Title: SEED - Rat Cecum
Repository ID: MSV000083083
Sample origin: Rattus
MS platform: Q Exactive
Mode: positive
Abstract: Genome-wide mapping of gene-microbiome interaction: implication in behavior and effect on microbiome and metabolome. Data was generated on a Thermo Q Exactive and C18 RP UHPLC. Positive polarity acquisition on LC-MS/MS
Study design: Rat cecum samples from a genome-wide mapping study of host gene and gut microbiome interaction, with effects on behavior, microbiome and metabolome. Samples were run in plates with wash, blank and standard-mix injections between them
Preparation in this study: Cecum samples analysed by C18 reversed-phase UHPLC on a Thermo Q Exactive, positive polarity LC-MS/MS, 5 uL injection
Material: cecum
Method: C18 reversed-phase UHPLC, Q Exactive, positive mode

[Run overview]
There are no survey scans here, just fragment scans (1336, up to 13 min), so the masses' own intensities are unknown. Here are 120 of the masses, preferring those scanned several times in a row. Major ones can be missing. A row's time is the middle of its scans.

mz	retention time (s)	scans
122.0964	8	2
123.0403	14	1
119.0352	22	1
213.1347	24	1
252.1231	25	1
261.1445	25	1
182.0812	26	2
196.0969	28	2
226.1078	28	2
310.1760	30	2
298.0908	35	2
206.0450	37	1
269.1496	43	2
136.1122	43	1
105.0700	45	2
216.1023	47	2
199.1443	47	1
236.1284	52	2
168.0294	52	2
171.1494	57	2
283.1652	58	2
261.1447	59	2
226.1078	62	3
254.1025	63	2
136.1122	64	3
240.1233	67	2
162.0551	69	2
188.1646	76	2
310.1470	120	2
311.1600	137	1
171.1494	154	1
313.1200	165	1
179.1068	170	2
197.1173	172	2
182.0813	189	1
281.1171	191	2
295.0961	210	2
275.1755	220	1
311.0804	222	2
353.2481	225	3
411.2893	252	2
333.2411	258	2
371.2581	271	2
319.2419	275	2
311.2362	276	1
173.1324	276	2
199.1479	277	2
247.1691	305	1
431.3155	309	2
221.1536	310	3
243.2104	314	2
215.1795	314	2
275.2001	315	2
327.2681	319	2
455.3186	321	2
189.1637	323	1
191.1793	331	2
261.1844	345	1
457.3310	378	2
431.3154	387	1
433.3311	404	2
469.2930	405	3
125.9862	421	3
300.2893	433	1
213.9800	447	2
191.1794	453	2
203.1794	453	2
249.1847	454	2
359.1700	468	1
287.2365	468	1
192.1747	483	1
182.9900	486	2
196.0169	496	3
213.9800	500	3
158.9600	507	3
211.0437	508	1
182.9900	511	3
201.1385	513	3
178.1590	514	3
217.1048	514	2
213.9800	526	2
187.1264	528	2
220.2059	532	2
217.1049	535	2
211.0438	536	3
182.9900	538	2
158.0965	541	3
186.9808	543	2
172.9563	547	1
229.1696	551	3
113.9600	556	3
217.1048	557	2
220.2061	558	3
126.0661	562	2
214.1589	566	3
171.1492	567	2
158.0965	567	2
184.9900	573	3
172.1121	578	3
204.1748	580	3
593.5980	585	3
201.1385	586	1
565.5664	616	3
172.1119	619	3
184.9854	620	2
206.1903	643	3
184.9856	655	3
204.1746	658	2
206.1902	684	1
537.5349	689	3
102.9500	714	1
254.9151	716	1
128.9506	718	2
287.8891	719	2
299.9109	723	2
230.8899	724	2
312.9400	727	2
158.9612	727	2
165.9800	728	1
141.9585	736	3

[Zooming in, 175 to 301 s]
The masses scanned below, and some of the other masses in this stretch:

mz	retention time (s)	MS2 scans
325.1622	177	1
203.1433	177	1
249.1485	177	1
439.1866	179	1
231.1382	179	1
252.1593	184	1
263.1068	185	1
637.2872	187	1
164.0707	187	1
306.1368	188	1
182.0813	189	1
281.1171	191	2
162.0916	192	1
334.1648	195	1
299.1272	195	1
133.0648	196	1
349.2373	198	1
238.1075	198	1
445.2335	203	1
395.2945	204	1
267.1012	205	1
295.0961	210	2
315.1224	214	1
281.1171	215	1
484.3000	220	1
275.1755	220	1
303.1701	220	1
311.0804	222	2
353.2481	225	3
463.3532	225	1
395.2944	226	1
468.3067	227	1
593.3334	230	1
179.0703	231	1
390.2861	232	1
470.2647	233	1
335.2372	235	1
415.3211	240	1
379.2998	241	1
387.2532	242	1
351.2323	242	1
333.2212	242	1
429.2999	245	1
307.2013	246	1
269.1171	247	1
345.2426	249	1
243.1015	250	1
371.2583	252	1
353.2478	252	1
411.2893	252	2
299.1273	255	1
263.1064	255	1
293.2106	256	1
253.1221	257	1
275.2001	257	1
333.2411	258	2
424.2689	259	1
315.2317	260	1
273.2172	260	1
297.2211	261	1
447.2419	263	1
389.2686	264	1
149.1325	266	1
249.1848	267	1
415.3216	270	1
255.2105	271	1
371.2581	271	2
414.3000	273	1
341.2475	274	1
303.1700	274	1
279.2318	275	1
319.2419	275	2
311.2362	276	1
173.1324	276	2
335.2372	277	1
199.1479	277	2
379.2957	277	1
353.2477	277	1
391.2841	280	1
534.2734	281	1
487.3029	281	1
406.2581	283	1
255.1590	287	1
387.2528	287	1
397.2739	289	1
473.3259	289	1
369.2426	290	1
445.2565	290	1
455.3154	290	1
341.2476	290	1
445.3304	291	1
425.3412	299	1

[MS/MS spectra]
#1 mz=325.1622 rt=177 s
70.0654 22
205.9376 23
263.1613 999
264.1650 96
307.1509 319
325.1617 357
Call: C15H26NaO6+; most likely C15H26O6 as [M+Na]+. No structure assigned. Estimated probability 0.99.
Peak assignments:
- 263.1613 C14H24NaO3+ loss of CH2O3
- 307.1509 C15H24NaO5+ loss of H2O
- 325.1617 C15H26NaO6+ (precursor)

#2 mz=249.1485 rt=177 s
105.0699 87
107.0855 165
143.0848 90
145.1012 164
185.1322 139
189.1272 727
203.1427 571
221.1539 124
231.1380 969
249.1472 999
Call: The ion is C15H21O3+. Estimated probability 1.00.
Peak assignments:
- 105.0699 C8H9+
- 107.0855 C8H11+
- 143.0848 C11H11+
- 145.1012 C11H13+
- 185.1322 C14H17+ loss of CH2O2 + H2O
- 189.1272 C13H17O+ loss of C2H4O2
- 203.1427 C14H19O+ loss of CH2O2
- 221.1539 C14H21O2+ loss of CO
- 231.1380 C15H19O2+ loss of H2O
- 249.1472 C15H21O3+ (precursor)

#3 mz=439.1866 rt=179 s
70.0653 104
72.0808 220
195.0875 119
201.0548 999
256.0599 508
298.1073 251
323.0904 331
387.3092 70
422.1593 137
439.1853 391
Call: Best ion formula, uncertain: C24H27N2O6+. Estimated probability 0.88.
Peak assignments:
- 70.0653 C4H8N+
- 72.0808 C4H10N+
- 201.0548 C12H9O3+
- 256.0599 C14H10NO4+
- 298.1073 C17H16NO4+
- 323.0904 C19H15O5+
- 422.1593 C24H24NO6+ loss of NH3
- 439.1853 C24H27N2O6+ (precursor)

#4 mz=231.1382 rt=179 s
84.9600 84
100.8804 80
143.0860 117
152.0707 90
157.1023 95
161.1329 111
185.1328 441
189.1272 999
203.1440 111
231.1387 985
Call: The ion is C15H19O2+. Estimated probability 1.00.
Peak assignments:
- 143.0860 C11H11+ loss of C4H8O2
- 161.1329 C12H17+ loss of C3H2O2
- 185.1328 C14H17+ loss of CH2O2
- 189.1272 C13H17O+ loss of C2H2O
- 203.1440 C14H19O+ loss of CO
- 231.1387 C15H19O2+ (precursor)

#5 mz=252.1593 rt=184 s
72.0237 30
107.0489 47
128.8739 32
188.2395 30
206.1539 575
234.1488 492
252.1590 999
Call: C14H22NO3+; most likely C14H21NO3 as [M+H]+. No structure assigned. Estimated probability 0.82.
Structure candidates for C14H21NO3 [M+H]+, most likely first:
- CC(C)CC(NCCc1ccc(O)cc1)C(=O)O: 6%
- 3-(4-hydroxyphenyl)-2-(3-methylbutylamino)propanoic acid, CC(C)CCNC(Cc1ccc(O)cc1)C(=O)O: 4%
- not listed: 90%
Peak assignments:
- 107.0489 C7H7O+
- 206.1539 C13H20NO+ loss of CH2O2
- 234.1488 C14H20NO2+ loss of H2O
- 252.1590 C14H22NO3+ (precursor)

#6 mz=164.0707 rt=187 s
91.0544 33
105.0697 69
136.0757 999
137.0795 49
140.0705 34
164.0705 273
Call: The ion is C9H10NO2+. Estimated probability 1.00.
Peak assignments:
- 105.0697 C8H9+ loss of CHNO2
- 136.0757 C8H10NO+ loss of CO
- 164.0705 C9H10NO2+ (precursor)

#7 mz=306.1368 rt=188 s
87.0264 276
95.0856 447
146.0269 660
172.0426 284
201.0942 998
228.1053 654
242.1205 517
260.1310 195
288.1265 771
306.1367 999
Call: C13H24NO5S+; most likely C13H23NO5S as [M+H]+. No structure assigned. Estimated probability 0.99.
Peak assignments:
- 87.0264 C4H7S+
- 95.0856 C7H11+
- 146.0269 C5H8NO2S+
- 172.0426 C7H10NO2S+
- 201.0942 C10H17O2S+
- 228.1053 C11H18NO2S+ loss of C2H6O3
- 242.1205 C12H20NO2S+ loss of CH2O2 + H2O
- 260.1310 C12H22NO3S+ loss of CH2O2
- 288.1265 C13H22NO4S+ loss of H2O
- 306.1367 C13H24NO5S+ (precursor)

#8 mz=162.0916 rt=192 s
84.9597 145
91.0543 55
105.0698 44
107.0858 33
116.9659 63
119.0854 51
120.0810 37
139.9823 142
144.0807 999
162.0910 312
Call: C10H12NO+; most likely C10H11NO as [M+H]+. No structure assigned. Estimated probability 0.96.
Structure candidates for C10H11NO [M+H]+, most likely first:
- Indole-3-ethanol, OCCc1c[nH]c2ccccc12: 37%
- not listed: 63%
Peak assignments:
- 91.0543 C7H7+ loss of C3H5NO
- 105.0698 C8H9+ loss of C2H3NO
- 119.0854 C9H11+ loss of HNCO
- 144.0807 C10H10N+ loss of H2O
- 162.0910 C10H12NO+ (precursor)

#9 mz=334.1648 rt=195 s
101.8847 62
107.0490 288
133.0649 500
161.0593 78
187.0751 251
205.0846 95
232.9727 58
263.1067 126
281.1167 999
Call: C18H24NO5+; most likely C18H20O5 as [M+NH4]+. No structure assigned. Estimated probability 0.97.
Peak assignments:
- 107.0490 C7H7O+
- 133.0649 C9H9O+
- 161.0593 C10H9O2+
- 187.0751 C12H11O2+
- 263.1067 C18H15O2+
- 281.1167 C18H17O3+ loss of 2 H2O + NH3

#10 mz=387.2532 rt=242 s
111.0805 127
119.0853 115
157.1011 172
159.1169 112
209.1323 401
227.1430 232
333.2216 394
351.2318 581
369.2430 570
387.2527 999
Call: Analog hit: 3alpha,6beta,7beta,12alpha-Tetrahydroxy-5beta-cholan-24-oic Acid | CC(CCC(=O)O)C1CCC2C3C(O)C(O)C4CC(O)CCC4(C)C3CC(O)C12C | [M+H-2H2O]+ | delta -2.0157 | -H2. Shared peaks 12, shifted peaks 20. Ion formula C24H35O4+. Treat the relationship as a lead only.
Peak assignments:
- 119.0853 C9H11+
- 157.1011 C12H13+
- 159.1169 C12H15+
- 209.1323 C16H17+
- 227.1430 C16H19O+
- 333.2216 C24H29O+ loss of 3 H2O
- 351.2318 C24H31O2+ loss of 2 H2O
- 369.2430 C24H33O3+ loss of H2O
- 387.2527 C24H35O4+ (precursor)

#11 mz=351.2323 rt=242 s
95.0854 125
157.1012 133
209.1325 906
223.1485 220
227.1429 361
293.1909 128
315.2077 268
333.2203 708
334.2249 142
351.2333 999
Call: Best ion formula, uncertain: C24H31O2+. May be an in-source fragment. Estimated probability 0.73.
Peak assignments:
- 95.0854 C7H11+
- 157.1012 C12H13+
- 209.1325 C16H17+
- 223.1485 C17H19+
- 227.1429 C16H19O+
- 293.1909 C21H25O+ loss of C3H6O
- 333.2203 C24H29O+ loss of H2O
- 351.2333 C24H31O2+ (precursor)

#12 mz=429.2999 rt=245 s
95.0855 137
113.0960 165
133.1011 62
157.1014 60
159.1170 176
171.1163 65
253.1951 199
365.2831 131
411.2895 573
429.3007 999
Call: The ion is C27H41O4+. Estimated probability 1.00.
Peak assignments:
- 95.0855 C7H11+
- 113.0960 C7H13O+
- 133.1011 C10H13+
- 157.1014 C12H13+
- 159.1170 C12H15+
- 171.1163 C13H15+
- 253.1951 C19H25+
- 365.2831 C26H37O+ loss of CH2O2 + H2O
- 411.2895 C27H39O3+ loss of H2O
- 429.3007 C27H41O4+ (precursor)

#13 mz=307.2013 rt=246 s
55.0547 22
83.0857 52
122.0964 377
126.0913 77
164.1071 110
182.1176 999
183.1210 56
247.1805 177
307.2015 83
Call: Best ion formula, uncertain: C17H27N2O3+. Estimated probability 0.51.
Peak assignments:
- 83.0857 C6H11+
- 122.0964 C8H12N+
- 126.0913 C7H12NO+
- 164.1071 C10H14NO+
- 182.1176 C10H16NO2+
- 247.1805 C15H23N2O+ loss of C2H4O2
- 307.2015 C17H27N2O3+ (precursor)

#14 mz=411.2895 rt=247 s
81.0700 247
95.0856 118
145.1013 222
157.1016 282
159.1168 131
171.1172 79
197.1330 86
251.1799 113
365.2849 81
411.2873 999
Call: The ion is C27H39O3+. Estimated probability 1.00.
Peak assignments:
- 81.0700 C6H9+
- 95.0856 C7H11+
- 145.1013 C11H13+
- 157.1016 C12H13+
- 159.1168 C12H15+
- 171.1172 C13H15+
- 197.1330 C15H17+
- 251.1799 C19H23+
- 365.2849 C26H37O+ loss of CH2O2
- 411.2873 C27H39O3+ (precursor)

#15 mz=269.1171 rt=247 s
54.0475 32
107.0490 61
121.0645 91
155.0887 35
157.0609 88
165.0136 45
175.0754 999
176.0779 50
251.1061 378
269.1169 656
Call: The ion is C17H17O3+. Estimated probability 1.00.
Peak assignments:
- 107.0490 C7H7O+
- 121.0645 C8H9O+
- 175.0754 C11H11O2+ loss of C6H6O
- 251.1061 C17H15O2+ loss of H2O
- 269.1169 C17H17O3+ (precursor)

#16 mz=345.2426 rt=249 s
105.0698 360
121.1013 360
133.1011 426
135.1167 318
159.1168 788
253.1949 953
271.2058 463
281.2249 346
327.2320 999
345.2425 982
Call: Level 3: related to the [M+H-H2O]+ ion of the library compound, CC1(C(=O)O)CCCC2(C)C1CCC13CC(CCC21)C1(CO)OC31, with +C2H4 (+28.0313 Da). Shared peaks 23, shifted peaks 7. Ion formula C22H33O3+. Treat the relationship as a lead only.
Peak assignments:
- 105.0698 C8H9+
- 121.1013 C9H13+
- 133.1011 C10H13+
- 135.1167 C10H15+
- 159.1168 C12H15+
- 253.1949 C19H25+ loss of C3H8O3
- 271.2058 C19H27O+ loss of C3H6O2
- 327.2320 C22H31O2+ loss of H2O
- 345.2425 C22H33O3+ (precursor)

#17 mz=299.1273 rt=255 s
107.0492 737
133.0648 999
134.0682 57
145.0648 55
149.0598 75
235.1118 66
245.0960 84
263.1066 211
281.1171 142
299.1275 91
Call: C18H18O4, seen as [M+H]+. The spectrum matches Enterolactone, c1ccc(CC2C(=O)OCC2Cc2cccc(O)c2)cc1O (MSI level 2).
Peak assignments:
- 107.0492 C7H7O+ (*Cc1cccc(O)c1)
- 133.0648 C9H9O+
- 145.0648 C10H9O+
- 149.0598 C9H9O2+
- 235.1118 C17H15O+ loss of CH2O2 + H2O
- 245.0960 C18H13O+ loss of 3 H2O
- 263.1066 C18H15O2+ loss of 2 H2O
- 281.1171 C18H17O3+ loss of H2O
- 299.1275 C18H19O4+ (precursor)

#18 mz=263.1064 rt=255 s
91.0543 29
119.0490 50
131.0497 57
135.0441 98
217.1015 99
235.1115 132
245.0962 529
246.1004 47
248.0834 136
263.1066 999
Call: Elutes with scan 17, and together they fit one molecule, C18H18O4, as [M+H]+ there and [M+H-2H2O]+ here. So this ion is probably C18H15O2+.
Peak assignments:
- 91.0543 C7H7+
- 119.0490 C8H7O+
- 131.0497 C9H7O+
- 135.0441 C8H7O2+
- 217.1015 C17H13+ loss of CH2O2
- 235.1115 C17H15O+ loss of CO
- 245.0962 C18H13O+ loss of H2O
- 248.0834 C17H12O2+•
- 263.1066 C18H15O2+ (precursor)

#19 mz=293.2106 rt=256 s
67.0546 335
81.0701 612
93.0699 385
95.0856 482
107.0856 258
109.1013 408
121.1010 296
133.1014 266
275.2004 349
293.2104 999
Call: The ion is C18H29O3+. Estimated probability 1.00.
Peak assignments:
- 67.0546 C5H7+
- 81.0701 C6H9+
- 93.0699 C7H9+
- 95.0856 C7H11+
- 107.0856 C8H11+
- 109.1013 C8H13+
- 121.1010 C9H13+
- 133.1014 C10H13+
- 275.2004 C18H27O2+ loss of H2O
- 293.2104 C18H29O3+ (precursor)

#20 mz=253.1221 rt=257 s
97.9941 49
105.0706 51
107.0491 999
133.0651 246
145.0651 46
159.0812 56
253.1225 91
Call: The ion is C17H17O2+. Estimated probability 1.00.
Structure candidates for C17H16O2 [M+H]+, most likely first:
- 2,2'-spirobi[1,3-dihydroindene]-5,5'-diol, Oc1ccc2c(c1)CC1(C2)Cc2ccc(O)cc2C1: 5%
- 1,5-bis(4-hydroxyphenyl)-1,4-pentadiene, Oc1ccc(C=CCC=Cc2ccc(O)cc2)cc1: 4%
- Oc1ccc(CC2CC=Cc3cc(O)ccc32)cc1: 3%
- not listed: 88%
Peak assignments:
- 105.0706 C8H9+
- 107.0491 C7H7O+
- 133.0651 C9H9O+
- 145.0651 C10H9O+
- 159.0812 C11H11O+ loss of C6H6O
- 253.1225 C17H17O2+ (precursor)

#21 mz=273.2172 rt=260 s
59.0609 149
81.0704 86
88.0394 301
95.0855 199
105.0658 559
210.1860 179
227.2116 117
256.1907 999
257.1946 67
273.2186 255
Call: C14H29N2O3+; most likely C14H28N2O3 as [M+H]+. No structure assigned. Estimated probability 0.99. Likely class: Carboxylic acids and derivatives.
Peak assignments:
- 59.0609 C2H7N2+
- 81.0704 C6H9+
- 88.0394 C3H6NO2+
- 95.0855 C7H11+
- 105.0658 C3H9N2O2+
- 210.1860 C13H24NO+ loss of CH5NO2
- 227.2116 C13H27N2O+ loss of CH2O2
- 256.1907 C14H26NO3+ loss of NH3
- 273.2186 C14H29N2O3+ (precursor)

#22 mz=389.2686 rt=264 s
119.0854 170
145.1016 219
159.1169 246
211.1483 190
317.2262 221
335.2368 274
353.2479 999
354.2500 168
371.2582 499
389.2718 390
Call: The ion is C24H37O4+. Estimated probability 1.00.
Peak assignments:
- 119.0854 C9H11+
- 145.1016 C11H13+
- 159.1169 C12H15+
- 211.1483 C16H19+
- 317.2262 C24H29+
- 335.2368 C24H31O+ loss of 3 H2O
- 353.2479 C24H33O2+ loss of 2 H2O
- 371.2582 C24H35O3+ loss of H2O
- 389.2718 C24H37O4+ (precursor)

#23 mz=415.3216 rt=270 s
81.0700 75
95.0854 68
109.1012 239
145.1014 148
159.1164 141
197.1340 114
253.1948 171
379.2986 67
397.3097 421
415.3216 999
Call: The ion is C27H43O3+. Estimated probability 1.00.
Peak assignments:
- 81.0700 C6H9+
- 95.0854 C7H11+
- 109.1012 C8H13+
- 145.1014 C11H13+
- 159.1164 C12H15+
- 253.1948 C19H25+
- 379.2986 C27H39O+ loss of 2 H2O
- 397.3097 C27H41O2+ loss of H2O
- 415.3216 C27H43O3+ (precursor)

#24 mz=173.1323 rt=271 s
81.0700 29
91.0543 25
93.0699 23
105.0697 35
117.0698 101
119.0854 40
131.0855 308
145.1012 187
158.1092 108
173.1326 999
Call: The ion is C13H17+. Estimated probability 1.00.
Peak assignments:
- 81.0700 C6H9+ loss of C7H8
- 91.0543 C7H7+ loss of C6H10
- 93.0699 C7H9+ loss of C6H8
- 105.0697 C8H9+ loss of C5H8
- 117.0698 C9H9+ loss of C4H8
- 119.0854 C9H11+ loss of C4H6
- 131.0855 C10H11+ loss of C3H6
- 145.1012 C11H13+ loss of C2H4
- 158.1092 C12H14+•
- 173.1326 C13H17+ (precursor)

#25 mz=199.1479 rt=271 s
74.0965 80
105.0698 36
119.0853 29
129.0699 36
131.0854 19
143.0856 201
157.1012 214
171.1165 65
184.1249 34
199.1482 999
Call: The ion is C15H19+. Estimated probability 1.00.
Peak assignments:
- 105.0698 C8H9+ loss of C7H10
- 119.0853 C9H11+ loss of C6H8
- 129.0699 C10H9+ loss of C5H10
- 131.0854 C10H11+ loss of C5H8
- 143.0856 C11H11+ loss of C4H8
- 157.1012 C12H13+ loss of C3H6
- 171.1165 C13H15+ loss of C2H4
- 184.1249 C14H16+•
- 199.1482 C15H19+ (precursor)

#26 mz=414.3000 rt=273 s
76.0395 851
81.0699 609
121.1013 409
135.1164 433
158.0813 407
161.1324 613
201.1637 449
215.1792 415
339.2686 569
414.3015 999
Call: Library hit: Glycoursodeoxycholic acid; C26H43NO5; [M+H-2H2O]+; CC(CCC(=O)NCC(=O)O)C1CCC2C3C(O)CC4CC(O)CCC4(C)C3CCC12C. Ambiguous: glycodeoxycholic acid (CC(CCC(=O)NCC(=O)O)C1CCC2C3CCC4CC(O)CCC4(C)C3CC(O)C12C) fits too.
Peak assignments:
- 76.0395 C2H6NO2+
- 81.0699 C6H9+
- 121.1013 C9H13+
- 135.1164 C10H15+
- 158.0813 C7H12NO3+
- 161.1324 C12H17+
- 201.1637 C15H21+
- 215.1792 C16H23+
- 339.2686 C24H35O+ loss of C2H5NO2
- 414.3015 C26H40NO3+ (precursor)

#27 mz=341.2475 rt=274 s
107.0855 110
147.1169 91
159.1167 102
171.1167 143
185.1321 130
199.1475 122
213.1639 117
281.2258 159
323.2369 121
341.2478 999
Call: C23H33O2+; most likely C23H36O4 as [M+H-2H2O]+. No structure assigned. Estimated probability 0.84. Likely class: Steroids and steroid derivatives.
Structure candidates for C23H36O4 [M+H-2H2O]+, most likely first:
- CC(CC(=O)O)C1CCC2C3C=CC4CC(O)CCC4(C)C3CC(O)C12C: 8%
- CC(CC(=O)O)C1C=CC2C3C(O)CC4CC(O)CCC4(C)C3CCC12C (in silico): 3%
- not listed: 89%
Peak assignments:
- 107.0855 C8H11+
- 147.1169 C11H15+
- 159.1167 C12H15+
- 171.1167 C13H15+
- 185.1321 C14H17+
- 199.1475 C15H19+
- 213.1639 C16H21+
- 281.2258 C21H29+ loss of C2H4O2
- 323.2369 C23H31O+ loss of H2O
- 341.2478 C23H33O2+ (precursor)

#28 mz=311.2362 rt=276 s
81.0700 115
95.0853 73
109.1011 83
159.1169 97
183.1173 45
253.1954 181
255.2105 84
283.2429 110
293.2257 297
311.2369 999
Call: Best ion formula, uncertain: C22H31O+. Estimated probability 0.50.
Structure candidates, most likely first:
- CC(C=O)C1CCC2C3=CC=C4CC(O)CCC4(C)C3CCC21C as [M+H-H2O]+: 29%
- CC(C=O)C1CCC2C3C(O)C=C4CC(O)CCC4(C)C3CCC12C as [M+H-2H2O]+: 6%
- CC(C(=O)O)C1CCC2C3CCC4=CCC=CC4(C)C3CCC12C as [M+H-H2O]+: 6%
- not listed: 59%
Peak assignments:
- 81.0700 C6H9+
- 95.0853 C7H11+
- 109.1011 C8H13+
- 159.1169 C12H15+
- 183.1173 C14H15+
- 253.1954 C19H25+ loss of C3H6O
- 255.2105 C19H27+ loss of C3H4O
- 283.2429 C21H31+ loss of CO
- 293.2257 C22H29+ loss of H2O
- 311.2369 C22H31O+ (precursor)

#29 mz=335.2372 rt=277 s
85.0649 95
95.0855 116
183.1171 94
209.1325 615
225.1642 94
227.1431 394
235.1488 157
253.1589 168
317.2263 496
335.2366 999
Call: Best ion formula, uncertain: C24H31O+. May be an in-source fragment. Estimated probability 0.85.
Peak assignments:
- 85.0649 C5H9O+
- 95.0855 C7H11+
- 183.1171 C14H15+
- 209.1325 C16H17+
- 225.1642 C17H21+
- 227.1431 C16H19O+
- 235.1488 C18H19+
- 253.1589 C18H21O+ loss of C6H10
- 317.2263 C24H29+ loss of H2O
- 335.2366 C24H31O+ (precursor)

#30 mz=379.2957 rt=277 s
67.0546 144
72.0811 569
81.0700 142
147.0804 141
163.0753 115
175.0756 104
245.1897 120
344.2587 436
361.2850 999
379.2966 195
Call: C22H39N2O3+; most likely C22H38N2O3 as [M+H]+. No structure assigned. Estimated probability 0.90.
Peak assignments:
- 67.0546 C5H7+
- 72.0811 C4H10N+
- 81.0700 C6H9+
- 147.0804 C10H11O+
- 163.0753 C10H11O2+
- 175.0756 C11H11O2+
- 245.1897 C17H25O+
- 344.2587 C22H34NO2+ loss of H2O + NH3
- 361.2850 C22H37N2O2+ loss of H2O
- 379.2966 C22H39N2O3+ (precursor)

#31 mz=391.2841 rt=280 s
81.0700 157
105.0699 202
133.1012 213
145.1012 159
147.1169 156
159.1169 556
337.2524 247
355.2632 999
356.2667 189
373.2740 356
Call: C24H39O4+; most likely C24H38O4 as [M+H]+. No structure assigned. Estimated probability 0.81.
Structure candidates for C24H38O4 [M+H]+, most likely first:
- CC(CCC(=O)O)C1CCC2C3CC(=O)C4CC(O)CCC4(C)C3CCC12C: 9%
- 3beta,7beta-Dihydroxychol-5-en-24-oic Acid, CC(CCC(=O)O)C1CCC2C3C(O)C=C4CC(O)CCC4(C)C3CCC12C: 5%
- not listed: 86%
Peak assignments:
- 81.0700 C6H9+
- 105.0699 C8H9+
- 133.1012 C10H13+
- 145.1012 C11H13+
- 147.1169 C11H15+
- 159.1169 C12H15+
- 337.2524 C24H33O+ loss of 3 H2O
- 355.2632 C24H35O2+ loss of 2 H2O
- 373.2740 C24H37O3+ loss of H2O

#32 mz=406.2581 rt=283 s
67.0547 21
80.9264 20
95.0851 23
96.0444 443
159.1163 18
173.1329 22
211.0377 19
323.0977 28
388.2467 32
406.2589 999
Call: The ion is C23H36NO5+. Estimated probability 0.98.
Peak assignments:
- 67.0547 C5H7+
- 95.0851 C7H11+
- 96.0444 C5H6NO+
- 159.1163 C12H15+
- 173.1329 C13H17+
- 406.2589 C23H36NO5+ (precursor)

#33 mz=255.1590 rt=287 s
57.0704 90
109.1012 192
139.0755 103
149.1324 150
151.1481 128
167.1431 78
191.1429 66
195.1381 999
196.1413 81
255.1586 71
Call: C14H23O4+; most likely C14H22O4 as [M+H]+. No structure assigned. Estimated probability 0.90.
Peak assignments:
- 57.0704 C4H9+
- 109.1012 C8H13+
- 139.0755 C8H11O2+
- 149.1324 C11H17+
- 151.1481 C11H19+
- 167.1431 C11H19O+ loss of C3H4O3
- 191.1429 C13H19O+ loss of CH2O2 + H2O
- 195.1381 C12H19O2+ loss of C2H4O2
- 255.1586 C14H23O4+ (precursor)

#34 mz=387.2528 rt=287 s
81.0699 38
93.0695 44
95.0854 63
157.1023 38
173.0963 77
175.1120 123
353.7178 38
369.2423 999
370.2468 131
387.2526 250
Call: The ion is C24H35O4+. Estimated probability 1.00.
Peak assignments:
- 93.0695 C7H9+
- 95.0854 C7H11+
- 173.0963 C12H13O+
- 175.1120 C12H15O+
- 369.2423 C24H33O3+ loss of H2O
- 387.2526 C24H35O4+ (precursor)

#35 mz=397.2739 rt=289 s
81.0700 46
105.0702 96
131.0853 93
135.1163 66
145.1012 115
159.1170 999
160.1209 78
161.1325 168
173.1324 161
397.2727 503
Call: Best ion formula, uncertain: C26H37O3+. Estimated probability 0.58.
Peak assignments:
- 81.0700 C6H9+
- 105.0702 C8H9+
- 131.0853 C10H11+
- 135.1163 C10H15+
- 145.1012 C11H13+
- 159.1170 C12H15+
- 161.1325 C12H17+
- 173.1324 C13H17+
- 397.2727 C26H37O3+ (precursor)

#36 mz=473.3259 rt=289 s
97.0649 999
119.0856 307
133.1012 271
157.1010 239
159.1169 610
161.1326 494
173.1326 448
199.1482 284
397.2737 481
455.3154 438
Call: Level 3: related to the [M+H-H2O]+ ion of Asiatic Acid, CC1CCC2(C(=O)O)CCC3(C)C(=CCC4C5(C)CC(O)C(O)C(C)(CO)C5CCC43C)C2C1C, with +O -CH2 (+1.9793 Da). (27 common, 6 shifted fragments) That gives C29H45O5+. The scaffold is a hypothesis.
Peak assignments:
- 97.0649 C6H9O+
- 119.0856 C9H11+
- 133.1012 C10H13+
- 157.1010 C12H13+
- 159.1169 C12H15+
- 161.1326 C12H17+
- 173.1326 C13H17+
- 199.1482 C15H19+
- 455.3154 C29H43O4+ loss of H2O

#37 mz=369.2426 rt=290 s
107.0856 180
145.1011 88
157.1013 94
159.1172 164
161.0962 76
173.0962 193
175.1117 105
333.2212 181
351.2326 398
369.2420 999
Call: The ion is C24H33O3+. Estimated probability 1.00.
Peak assignments:
- 107.0856 C8H11+
- 145.1011 C11H13+
- 157.1013 C12H13+
- 159.1172 C12H15+
- 161.0962 C11H13O+
- 173.0962 C12H13O+
- 175.1117 C12H15O+
- 333.2212 C24H29O+ loss of 2 H2O
- 351.2326 C24H31O2+ loss of H2O
- 369.2420 C24H33O3+ (precursor)

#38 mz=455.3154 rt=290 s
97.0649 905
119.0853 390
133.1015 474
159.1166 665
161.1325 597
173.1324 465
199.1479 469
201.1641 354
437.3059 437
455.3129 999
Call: Level 3: related to the [M+H-H2O]+ ion of enoxolone, CC1(C(=O)O)CCC2(C)CCC3(C)C(=CC(=O)C4C5(C)CCC(O)C(C)(C)C5CCC43C)C2C1, with +O -CH2 (+1.9793 Da). 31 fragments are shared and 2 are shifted. Ion formula C29H43O4+. The link is tentative.
Peak assignments:
- 97.0649 C6H9O+
- 119.0853 C9H11+
- 133.1015 C10H13+
- 159.1166 C12H15+
- 161.1325 C12H17+
- 173.1324 C13H17+
- 199.1479 C15H19+
- 201.1641 C15H21+
- 437.3059 C29H41O3+ loss of H2O
- 455.3129 C29H43O4+ (precursor)

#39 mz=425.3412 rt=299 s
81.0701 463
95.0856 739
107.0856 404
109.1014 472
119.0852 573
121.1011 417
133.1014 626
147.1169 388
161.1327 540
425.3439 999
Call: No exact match. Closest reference: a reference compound, CC(=CCCC(C)C1CCC2(C)C3=CCC4C(C)(C)C(=O)CCC4(C)C3CCC12C)C(=O)O ([M+H]+ 455.3520), shifted by -30.0106 (-CH2O). (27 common, 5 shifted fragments) Likely C29H44O2, observed as [M+H]+. The scaffold is a hypothesis.
Peak assignments:
- 81.0701 C6H9+
- 95.0856 C7H11+
- 107.0856 C8H11+
- 109.1014 C8H13+
- 119.0852 C9H11+
- 121.1011 C9H13+
- 133.1014 C10H13+
- 147.1169 C11H15+
- 161.1327 C12H17+
- 425.3439 C29H45O2+ (precursor)

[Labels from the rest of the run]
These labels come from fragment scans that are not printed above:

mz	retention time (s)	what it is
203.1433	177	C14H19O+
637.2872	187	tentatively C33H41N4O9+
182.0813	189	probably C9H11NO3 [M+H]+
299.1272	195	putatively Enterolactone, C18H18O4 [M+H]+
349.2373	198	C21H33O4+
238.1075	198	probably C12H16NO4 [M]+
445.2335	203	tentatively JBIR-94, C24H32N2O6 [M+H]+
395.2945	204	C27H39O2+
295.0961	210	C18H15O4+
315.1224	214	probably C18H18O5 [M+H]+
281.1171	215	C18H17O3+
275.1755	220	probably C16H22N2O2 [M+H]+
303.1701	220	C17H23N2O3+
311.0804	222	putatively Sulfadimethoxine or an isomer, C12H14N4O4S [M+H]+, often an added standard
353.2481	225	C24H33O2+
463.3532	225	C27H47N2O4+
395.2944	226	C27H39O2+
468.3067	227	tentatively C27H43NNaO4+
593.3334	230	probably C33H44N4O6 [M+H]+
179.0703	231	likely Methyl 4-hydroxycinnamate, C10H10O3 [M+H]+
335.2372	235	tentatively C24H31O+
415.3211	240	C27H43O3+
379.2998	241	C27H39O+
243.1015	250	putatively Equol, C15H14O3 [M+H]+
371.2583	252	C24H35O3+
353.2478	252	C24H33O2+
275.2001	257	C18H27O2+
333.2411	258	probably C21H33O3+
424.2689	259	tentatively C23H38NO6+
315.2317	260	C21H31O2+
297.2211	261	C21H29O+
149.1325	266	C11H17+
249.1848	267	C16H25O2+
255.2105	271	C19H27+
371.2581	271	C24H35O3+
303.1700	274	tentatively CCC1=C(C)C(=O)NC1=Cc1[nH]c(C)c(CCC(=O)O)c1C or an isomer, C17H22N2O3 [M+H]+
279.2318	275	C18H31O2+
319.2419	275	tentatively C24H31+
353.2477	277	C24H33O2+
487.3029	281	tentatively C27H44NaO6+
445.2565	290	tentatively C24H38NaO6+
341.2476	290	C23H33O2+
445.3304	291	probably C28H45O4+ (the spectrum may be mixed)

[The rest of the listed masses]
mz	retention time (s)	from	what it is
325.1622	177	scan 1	probably C15H26O6 [M+Na]+
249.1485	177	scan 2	C15H21O3+
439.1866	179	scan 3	tentatively C24H27N2O6+
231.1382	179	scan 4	C15H19O2+
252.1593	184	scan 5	probably C14H21NO3 [M+H]+
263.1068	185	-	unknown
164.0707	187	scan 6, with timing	probably [M+H-H2O]+ of the molecule that gives 182.0813 (C9H11NO3)
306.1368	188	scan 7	probably C13H23NO5S [M+H]+
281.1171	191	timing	probably [M+H-H2O]+ of the molecule that gives 299.1272 (putatively Enterolactone)
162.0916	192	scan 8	probably C10H11NO [M+H]+
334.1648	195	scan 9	probably C18H20O5 [M+NH4]+
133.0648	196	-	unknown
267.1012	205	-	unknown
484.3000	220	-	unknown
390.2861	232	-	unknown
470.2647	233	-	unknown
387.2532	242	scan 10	C24H35O4+
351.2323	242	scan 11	tentatively C24H31O2+
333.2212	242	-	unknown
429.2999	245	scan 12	C27H41O4+
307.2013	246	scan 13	tentatively C17H27N2O3+
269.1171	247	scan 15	C17H17O3+
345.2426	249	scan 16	C22H33O3+
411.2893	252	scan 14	C27H39O3+
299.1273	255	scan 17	putatively Enterolactone, C18H18O4 [M+H]+
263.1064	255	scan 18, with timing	probably [M+H-2H2O]+ of the molecule that gives 299.1273 (putatively Enterolactone)
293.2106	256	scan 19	C18H29O3+
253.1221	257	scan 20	C17H17O2+
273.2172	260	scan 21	probably C14H28N2O3 [M+H]+
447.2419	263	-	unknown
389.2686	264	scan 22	C24H37O4+
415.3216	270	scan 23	C27H43O3+
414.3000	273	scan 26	putatively Glycoursodeoxycholic acid or an isomer, C26H43NO5 [M+H-2H2O]+
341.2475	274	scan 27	probably C23H36O4 [M+H-2H2O]+
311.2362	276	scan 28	tentatively C22H31O+
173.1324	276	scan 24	C13H17+
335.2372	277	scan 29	tentatively C24H31O+
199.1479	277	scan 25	C15H19+
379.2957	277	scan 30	probably C22H38N2O3 [M+H]+
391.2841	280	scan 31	probably C24H38O4 [M+H]+
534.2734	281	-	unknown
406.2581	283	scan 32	C23H36NO5+
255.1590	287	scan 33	probably C14H22O4 [M+H]+
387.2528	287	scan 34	C24H35O4+
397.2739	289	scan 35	tentatively C26H37O3+
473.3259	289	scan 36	C29H45O5+
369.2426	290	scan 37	C24H33O3+
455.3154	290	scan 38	C29H43O4+
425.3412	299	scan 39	probably C29H44O2 [M+H]+

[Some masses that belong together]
- At 189 s, 2 masses probably come from one molecule, C9H11NO3: 182.0813 [M+H]+ and 164.0707 [M+H-H2O]+.
- At 195 s, 2 masses probably come from one molecule, putatively Enterolactone (C18H18O4): 299.1272 [M+H]+ and 281.1171 [M+H-H2O]+.
- At 255 s, 2 masses probably come from one molecule, putatively Enterolactone (C18H18O4): 299.1273 [M+H]+ and 263.1064 [M+H-2H2O]+.